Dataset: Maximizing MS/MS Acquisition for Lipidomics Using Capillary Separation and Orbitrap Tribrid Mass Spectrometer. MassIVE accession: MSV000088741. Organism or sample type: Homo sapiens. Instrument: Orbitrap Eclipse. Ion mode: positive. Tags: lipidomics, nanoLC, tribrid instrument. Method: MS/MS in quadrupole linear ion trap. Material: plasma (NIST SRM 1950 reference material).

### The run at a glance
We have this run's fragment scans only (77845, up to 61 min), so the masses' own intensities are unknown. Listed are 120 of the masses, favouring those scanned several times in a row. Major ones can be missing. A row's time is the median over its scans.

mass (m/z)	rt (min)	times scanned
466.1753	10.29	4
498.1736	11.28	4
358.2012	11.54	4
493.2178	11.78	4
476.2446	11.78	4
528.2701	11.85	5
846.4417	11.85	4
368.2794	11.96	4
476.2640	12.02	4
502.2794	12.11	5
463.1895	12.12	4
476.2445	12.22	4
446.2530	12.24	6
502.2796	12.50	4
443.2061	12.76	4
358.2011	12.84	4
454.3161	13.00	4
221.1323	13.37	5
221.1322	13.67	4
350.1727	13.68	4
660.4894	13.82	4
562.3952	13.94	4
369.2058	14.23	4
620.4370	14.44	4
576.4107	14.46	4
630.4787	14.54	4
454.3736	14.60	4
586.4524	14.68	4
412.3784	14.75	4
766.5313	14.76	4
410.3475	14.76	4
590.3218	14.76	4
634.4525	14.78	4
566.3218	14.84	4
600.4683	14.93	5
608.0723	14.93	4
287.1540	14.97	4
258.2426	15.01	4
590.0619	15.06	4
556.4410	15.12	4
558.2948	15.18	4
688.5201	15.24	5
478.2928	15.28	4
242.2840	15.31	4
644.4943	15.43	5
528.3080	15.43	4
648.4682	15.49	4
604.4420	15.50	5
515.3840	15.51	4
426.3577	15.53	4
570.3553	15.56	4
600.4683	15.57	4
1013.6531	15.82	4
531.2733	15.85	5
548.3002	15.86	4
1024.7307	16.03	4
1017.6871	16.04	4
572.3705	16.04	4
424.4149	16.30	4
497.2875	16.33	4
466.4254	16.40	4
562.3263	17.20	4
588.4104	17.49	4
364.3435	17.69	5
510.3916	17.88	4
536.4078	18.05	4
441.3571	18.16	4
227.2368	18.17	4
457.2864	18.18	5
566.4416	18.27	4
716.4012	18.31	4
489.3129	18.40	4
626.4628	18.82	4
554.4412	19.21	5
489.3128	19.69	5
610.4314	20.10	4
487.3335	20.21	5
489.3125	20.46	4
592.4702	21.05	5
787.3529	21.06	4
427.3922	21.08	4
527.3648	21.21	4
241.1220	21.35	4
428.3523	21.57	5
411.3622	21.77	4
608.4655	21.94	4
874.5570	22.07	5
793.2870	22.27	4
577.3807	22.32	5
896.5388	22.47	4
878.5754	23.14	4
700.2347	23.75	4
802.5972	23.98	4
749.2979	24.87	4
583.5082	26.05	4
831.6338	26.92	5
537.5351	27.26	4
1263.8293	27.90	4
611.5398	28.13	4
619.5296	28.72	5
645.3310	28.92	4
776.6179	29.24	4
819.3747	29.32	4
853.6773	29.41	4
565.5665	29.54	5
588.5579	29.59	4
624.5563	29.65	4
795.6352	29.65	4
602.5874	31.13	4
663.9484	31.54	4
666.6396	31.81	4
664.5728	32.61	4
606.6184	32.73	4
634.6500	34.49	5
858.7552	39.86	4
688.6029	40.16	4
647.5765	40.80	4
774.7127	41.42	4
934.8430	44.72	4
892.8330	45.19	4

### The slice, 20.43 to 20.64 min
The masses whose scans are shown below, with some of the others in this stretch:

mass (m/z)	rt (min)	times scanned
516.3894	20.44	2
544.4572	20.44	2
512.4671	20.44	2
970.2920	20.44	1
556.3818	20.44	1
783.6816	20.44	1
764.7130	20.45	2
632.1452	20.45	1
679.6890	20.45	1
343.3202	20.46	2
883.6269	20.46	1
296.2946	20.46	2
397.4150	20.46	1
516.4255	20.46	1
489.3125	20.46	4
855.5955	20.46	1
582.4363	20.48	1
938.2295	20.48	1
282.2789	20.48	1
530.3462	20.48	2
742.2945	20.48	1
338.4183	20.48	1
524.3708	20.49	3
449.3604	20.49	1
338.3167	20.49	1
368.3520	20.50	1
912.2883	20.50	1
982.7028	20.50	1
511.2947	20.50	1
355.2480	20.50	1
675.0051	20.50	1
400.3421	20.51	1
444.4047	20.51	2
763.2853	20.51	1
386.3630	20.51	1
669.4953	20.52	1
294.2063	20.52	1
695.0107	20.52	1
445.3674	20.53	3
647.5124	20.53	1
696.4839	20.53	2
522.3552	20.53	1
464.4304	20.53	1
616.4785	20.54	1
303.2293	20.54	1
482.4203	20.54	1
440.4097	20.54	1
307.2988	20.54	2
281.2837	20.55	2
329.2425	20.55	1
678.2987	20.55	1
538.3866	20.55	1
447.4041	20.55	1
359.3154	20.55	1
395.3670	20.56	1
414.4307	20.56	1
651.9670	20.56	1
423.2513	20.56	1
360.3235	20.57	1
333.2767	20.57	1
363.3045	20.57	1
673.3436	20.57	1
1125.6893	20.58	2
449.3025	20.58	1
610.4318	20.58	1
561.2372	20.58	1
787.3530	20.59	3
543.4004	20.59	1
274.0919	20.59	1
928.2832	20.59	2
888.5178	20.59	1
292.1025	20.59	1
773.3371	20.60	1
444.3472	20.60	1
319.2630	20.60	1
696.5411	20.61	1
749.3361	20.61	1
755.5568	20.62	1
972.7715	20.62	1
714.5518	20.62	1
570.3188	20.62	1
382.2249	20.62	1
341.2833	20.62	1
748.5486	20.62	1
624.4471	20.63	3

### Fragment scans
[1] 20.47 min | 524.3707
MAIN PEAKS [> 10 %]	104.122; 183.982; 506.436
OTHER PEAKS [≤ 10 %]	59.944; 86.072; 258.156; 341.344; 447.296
Composition C26H55NO7P+; not identified further. A better scan would help confirm this. Much of the strong signal is not assigned to this ion.

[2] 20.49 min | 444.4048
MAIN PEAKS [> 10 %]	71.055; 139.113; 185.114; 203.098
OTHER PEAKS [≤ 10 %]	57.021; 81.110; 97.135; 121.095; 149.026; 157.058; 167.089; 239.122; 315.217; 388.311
Best ion formula, uncertain: C26H54NO4+. Much of the strong signal is not assigned to this ion.

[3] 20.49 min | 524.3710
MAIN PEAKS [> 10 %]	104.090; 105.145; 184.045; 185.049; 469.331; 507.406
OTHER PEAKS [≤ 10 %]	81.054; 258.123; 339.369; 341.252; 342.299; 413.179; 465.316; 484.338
Composition C26H55NO7P+; not identified further. Much of the strong signal is not assigned to this ion.

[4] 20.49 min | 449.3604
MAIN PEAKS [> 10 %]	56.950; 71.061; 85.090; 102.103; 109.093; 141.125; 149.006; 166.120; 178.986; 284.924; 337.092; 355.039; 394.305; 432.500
Best ion formula, uncertain: C26H50NaO4+. This ion alone may not settle the call. Much of the strong signal is not assigned to this ion.

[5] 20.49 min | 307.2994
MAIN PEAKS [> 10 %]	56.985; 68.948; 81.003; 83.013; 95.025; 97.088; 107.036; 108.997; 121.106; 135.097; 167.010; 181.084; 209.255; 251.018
Composition C21H39O+; not identified further. A better scan would help confirm this.

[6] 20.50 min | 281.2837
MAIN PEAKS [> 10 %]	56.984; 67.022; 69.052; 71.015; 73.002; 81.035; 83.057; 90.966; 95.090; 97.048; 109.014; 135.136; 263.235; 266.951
Composition C19H37O+; not identified further. A better scan would help confirm this. Much of the strong signal is not assigned to this ion.

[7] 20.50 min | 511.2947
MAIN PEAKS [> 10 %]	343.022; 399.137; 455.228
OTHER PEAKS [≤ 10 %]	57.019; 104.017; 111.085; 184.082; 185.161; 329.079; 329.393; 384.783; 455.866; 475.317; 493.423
Composition C29H45NaO4P+; not identified further. This ion alone may not settle the call.

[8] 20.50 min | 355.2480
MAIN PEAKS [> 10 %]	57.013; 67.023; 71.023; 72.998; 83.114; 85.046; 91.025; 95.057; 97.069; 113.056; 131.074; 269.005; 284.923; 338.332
No formula scored well. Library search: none.

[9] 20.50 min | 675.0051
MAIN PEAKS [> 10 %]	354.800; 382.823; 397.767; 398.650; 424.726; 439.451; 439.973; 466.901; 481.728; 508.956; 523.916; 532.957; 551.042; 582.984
Likely inorganic or metal-containing ion. Estimated probability 0.65.

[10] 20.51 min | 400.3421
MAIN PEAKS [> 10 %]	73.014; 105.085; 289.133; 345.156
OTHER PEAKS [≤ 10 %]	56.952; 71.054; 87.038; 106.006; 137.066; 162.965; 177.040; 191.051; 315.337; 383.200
Best ion formula, uncertain: C23H46NO4+. Much of the strong signal is not assigned to this ion.

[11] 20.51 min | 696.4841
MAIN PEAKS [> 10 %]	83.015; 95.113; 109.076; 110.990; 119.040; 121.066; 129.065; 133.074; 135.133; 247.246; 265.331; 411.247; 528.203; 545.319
No formula scored well. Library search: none.

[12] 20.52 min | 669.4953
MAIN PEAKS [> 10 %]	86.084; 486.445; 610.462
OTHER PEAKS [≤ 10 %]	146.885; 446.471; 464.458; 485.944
Best ion formula, uncertain: C35H71N2NaO6P+. A better scan would help confirm this.

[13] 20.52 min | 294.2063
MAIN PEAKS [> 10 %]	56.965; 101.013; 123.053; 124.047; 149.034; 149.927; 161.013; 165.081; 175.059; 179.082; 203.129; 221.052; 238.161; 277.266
Best ion formula, uncertain: C17H28NO3+. Much of the strong signal is not assigned to this ion.

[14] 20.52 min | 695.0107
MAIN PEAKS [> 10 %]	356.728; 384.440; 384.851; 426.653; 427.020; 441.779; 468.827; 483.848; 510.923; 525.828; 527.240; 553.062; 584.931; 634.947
Likely inorganic or metal-containing ion. Estimated probability 0.65.

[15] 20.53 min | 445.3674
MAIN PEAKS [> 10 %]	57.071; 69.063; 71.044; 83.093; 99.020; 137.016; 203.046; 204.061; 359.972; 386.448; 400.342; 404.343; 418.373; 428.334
Composition C29H49O3+; not identified further. A better scan would help confirm this. Much of the strong signal is not assigned to this ion.

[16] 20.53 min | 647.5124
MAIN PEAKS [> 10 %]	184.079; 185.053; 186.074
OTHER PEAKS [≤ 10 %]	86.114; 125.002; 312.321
Composition C35H72N2O6P+; not identified further. A better scan would help confirm this. Much of the strong signal is not assigned to this ion.

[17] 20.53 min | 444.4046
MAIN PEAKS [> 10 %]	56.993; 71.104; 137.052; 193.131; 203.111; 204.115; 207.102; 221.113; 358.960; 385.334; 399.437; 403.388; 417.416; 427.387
Best ion formula, uncertain: C26H54NO4+. Much of the strong signal is not assigned to this ion.

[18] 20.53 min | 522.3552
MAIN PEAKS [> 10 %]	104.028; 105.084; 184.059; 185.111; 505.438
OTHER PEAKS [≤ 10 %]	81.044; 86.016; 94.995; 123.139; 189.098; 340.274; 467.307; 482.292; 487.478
Best ion formula, uncertain: C26H53NO7P+.

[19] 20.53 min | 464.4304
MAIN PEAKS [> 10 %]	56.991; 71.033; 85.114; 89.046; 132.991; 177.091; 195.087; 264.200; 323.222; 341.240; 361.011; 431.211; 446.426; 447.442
Composition C26H58NO5+; not identified further. A better scan would help confirm this. Much of the strong signal is not assigned to this ion.

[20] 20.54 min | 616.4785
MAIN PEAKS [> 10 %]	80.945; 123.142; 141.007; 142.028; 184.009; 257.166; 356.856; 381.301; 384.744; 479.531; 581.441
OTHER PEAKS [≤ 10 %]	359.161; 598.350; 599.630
Mass differences fit H2O + NH3 to 581.441. No formula scored well. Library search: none.

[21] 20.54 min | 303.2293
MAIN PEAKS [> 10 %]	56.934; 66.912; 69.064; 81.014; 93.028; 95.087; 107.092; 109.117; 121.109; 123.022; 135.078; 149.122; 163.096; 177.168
No formula scored well. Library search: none.

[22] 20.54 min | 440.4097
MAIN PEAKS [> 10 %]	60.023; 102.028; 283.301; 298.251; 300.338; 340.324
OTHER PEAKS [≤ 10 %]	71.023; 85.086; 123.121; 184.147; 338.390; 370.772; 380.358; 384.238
Best ion formula, uncertain: C27H54NO3+.

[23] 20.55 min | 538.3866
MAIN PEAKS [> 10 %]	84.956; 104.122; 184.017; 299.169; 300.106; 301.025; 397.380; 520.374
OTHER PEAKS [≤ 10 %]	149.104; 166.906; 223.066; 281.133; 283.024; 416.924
Best ion formula, uncertain: C27H57NO7P+.

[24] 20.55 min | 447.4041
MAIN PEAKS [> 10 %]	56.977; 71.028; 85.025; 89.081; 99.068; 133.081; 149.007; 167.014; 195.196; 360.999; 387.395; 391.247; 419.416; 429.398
No formula scored well. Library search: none.

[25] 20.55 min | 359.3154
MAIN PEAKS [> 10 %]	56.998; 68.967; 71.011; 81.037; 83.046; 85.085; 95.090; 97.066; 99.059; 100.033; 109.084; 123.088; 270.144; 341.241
Composition C21H43O4+; not identified further. A better scan would help confirm this. Much of the strong signal is not assigned to this ion.

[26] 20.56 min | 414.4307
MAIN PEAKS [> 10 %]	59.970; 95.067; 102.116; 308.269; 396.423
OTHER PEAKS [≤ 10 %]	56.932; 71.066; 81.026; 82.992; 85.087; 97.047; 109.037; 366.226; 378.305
Best ion formula, uncertain: C26H56NO2+.

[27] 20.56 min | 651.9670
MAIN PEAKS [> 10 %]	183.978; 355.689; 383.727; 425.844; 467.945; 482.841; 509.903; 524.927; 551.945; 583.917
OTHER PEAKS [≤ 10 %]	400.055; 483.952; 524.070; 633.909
Likely inorganic or metal-containing ion. Estimated probability 0.65.

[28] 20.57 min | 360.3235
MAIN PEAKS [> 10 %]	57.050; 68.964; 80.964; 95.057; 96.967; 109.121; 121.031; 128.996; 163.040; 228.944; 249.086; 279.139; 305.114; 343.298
Best ion formula, uncertain: C22H43NNaO+. This ion alone may not settle the call. Much of the strong signal is not assigned to this ion.

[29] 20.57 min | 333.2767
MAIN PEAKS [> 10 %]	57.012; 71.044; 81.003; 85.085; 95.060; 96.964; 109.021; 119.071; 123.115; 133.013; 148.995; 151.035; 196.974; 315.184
Best ion formula, uncertain: C20H38NaO2+. This ion alone may not settle the call. Much of the strong signal is not assigned to this ion.

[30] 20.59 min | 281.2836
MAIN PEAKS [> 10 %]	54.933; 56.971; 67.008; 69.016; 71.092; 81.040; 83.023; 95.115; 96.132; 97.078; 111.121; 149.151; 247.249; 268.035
Composition C19H37O+; not identified further. A better scan would help confirm this. Much of the strong signal is not assigned to this ion.

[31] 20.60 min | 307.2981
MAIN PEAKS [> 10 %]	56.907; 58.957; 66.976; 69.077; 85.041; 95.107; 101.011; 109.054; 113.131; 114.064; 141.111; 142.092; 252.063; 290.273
No formula scored well. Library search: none.

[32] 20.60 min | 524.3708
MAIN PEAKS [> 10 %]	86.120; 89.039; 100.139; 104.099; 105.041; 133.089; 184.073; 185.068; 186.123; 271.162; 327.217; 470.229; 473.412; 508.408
Composition C26H55NO7P+; not identified further. Estimated probability 0.94. Likely class: Glycerophospholipids.
Peaks:
  m/z 185.068 C8H11NO4+•
  m/z 184.073 C5H15NO4P+
  m/z 133.089 C9H11N+•
  m/z 89.039 C7H5+

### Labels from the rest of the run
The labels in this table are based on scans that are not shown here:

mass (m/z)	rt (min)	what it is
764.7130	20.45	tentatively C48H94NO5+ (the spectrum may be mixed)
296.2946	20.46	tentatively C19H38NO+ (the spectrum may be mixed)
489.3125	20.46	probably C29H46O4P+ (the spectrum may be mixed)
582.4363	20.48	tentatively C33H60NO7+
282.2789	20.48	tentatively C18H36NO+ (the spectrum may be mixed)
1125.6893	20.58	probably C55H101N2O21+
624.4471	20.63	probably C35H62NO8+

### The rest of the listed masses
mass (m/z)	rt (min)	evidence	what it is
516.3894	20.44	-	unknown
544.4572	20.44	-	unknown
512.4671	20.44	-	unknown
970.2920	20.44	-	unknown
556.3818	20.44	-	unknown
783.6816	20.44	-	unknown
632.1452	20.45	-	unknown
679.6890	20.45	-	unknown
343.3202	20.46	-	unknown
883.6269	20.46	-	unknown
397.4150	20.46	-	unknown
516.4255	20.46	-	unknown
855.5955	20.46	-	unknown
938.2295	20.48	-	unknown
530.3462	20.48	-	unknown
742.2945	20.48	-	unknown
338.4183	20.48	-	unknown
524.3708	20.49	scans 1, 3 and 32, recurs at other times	probably C26H55NO7P+ (the spectrum may be mixed) (perhaps background, or a peak's tail)
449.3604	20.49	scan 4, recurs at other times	tentatively C26H50NaO4+ (the spectrum may be mixed) (perhaps background, or a peak's tail)
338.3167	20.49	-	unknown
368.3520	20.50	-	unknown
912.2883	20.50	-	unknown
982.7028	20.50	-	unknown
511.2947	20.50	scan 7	probably C29H45NaO4P+
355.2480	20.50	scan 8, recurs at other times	unknown (perhaps background, or a peak's tail)
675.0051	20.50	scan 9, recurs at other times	probably an inorganic or metal-containing ion (perhaps background, or a peak's tail)
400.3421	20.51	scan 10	tentatively C23H46NO4+ (the spectrum may be mixed)
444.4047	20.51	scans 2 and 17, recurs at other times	tentatively C26H54NO4+ (the spectrum may be mixed) (perhaps background, or a peak's tail)
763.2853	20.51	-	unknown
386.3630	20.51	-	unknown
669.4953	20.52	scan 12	tentatively C35H71N2NaO6P+
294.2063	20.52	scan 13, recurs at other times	tentatively C17H28NO3+ (the spectrum may be mixed) (perhaps background, or a peak's tail)
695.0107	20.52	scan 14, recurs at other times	probably an inorganic or metal-containing ion (perhaps background, or a peak's tail)
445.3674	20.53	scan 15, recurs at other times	probably C29H49O3+ (the spectrum may be mixed) (perhaps background, or a peak's tail)
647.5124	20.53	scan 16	probably C35H72N2O6P+ (the spectrum may be mixed)
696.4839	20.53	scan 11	unknown
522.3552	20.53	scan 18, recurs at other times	tentatively C26H53NO7P+ (perhaps background, or a peak's tail)
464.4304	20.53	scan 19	probably C26H58NO5+ (the spectrum may be mixed)
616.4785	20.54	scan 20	unknown
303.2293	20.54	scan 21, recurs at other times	unknown (perhaps background, or a peak's tail)
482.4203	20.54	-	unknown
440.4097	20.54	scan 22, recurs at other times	tentatively C27H54NO3+ (perhaps background, or a peak's tail)
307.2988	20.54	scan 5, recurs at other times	probably C21H39O+ (perhaps background, or a peak's tail)
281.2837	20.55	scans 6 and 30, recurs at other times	probably C19H37O+ (the spectrum may be mixed) (perhaps background, or a peak's tail)
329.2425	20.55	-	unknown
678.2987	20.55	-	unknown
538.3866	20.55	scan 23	tentatively C27H57NO7P+
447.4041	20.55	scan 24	unknown
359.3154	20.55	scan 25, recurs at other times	probably C21H43O4+ (the spectrum may be mixed) (perhaps background, or a peak's tail)
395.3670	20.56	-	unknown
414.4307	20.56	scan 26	tentatively C26H56NO2+
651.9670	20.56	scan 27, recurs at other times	probably an inorganic or metal-containing ion (perhaps background, or a peak's tail)
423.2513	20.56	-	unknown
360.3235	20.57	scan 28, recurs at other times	tentatively C22H43NNaO+ (the spectrum may be mixed) (perhaps background, or a peak's tail)
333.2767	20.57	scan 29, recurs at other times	tentatively C20H38NaO2+ (the spectrum may be mixed) (perhaps background, or a peak's tail)
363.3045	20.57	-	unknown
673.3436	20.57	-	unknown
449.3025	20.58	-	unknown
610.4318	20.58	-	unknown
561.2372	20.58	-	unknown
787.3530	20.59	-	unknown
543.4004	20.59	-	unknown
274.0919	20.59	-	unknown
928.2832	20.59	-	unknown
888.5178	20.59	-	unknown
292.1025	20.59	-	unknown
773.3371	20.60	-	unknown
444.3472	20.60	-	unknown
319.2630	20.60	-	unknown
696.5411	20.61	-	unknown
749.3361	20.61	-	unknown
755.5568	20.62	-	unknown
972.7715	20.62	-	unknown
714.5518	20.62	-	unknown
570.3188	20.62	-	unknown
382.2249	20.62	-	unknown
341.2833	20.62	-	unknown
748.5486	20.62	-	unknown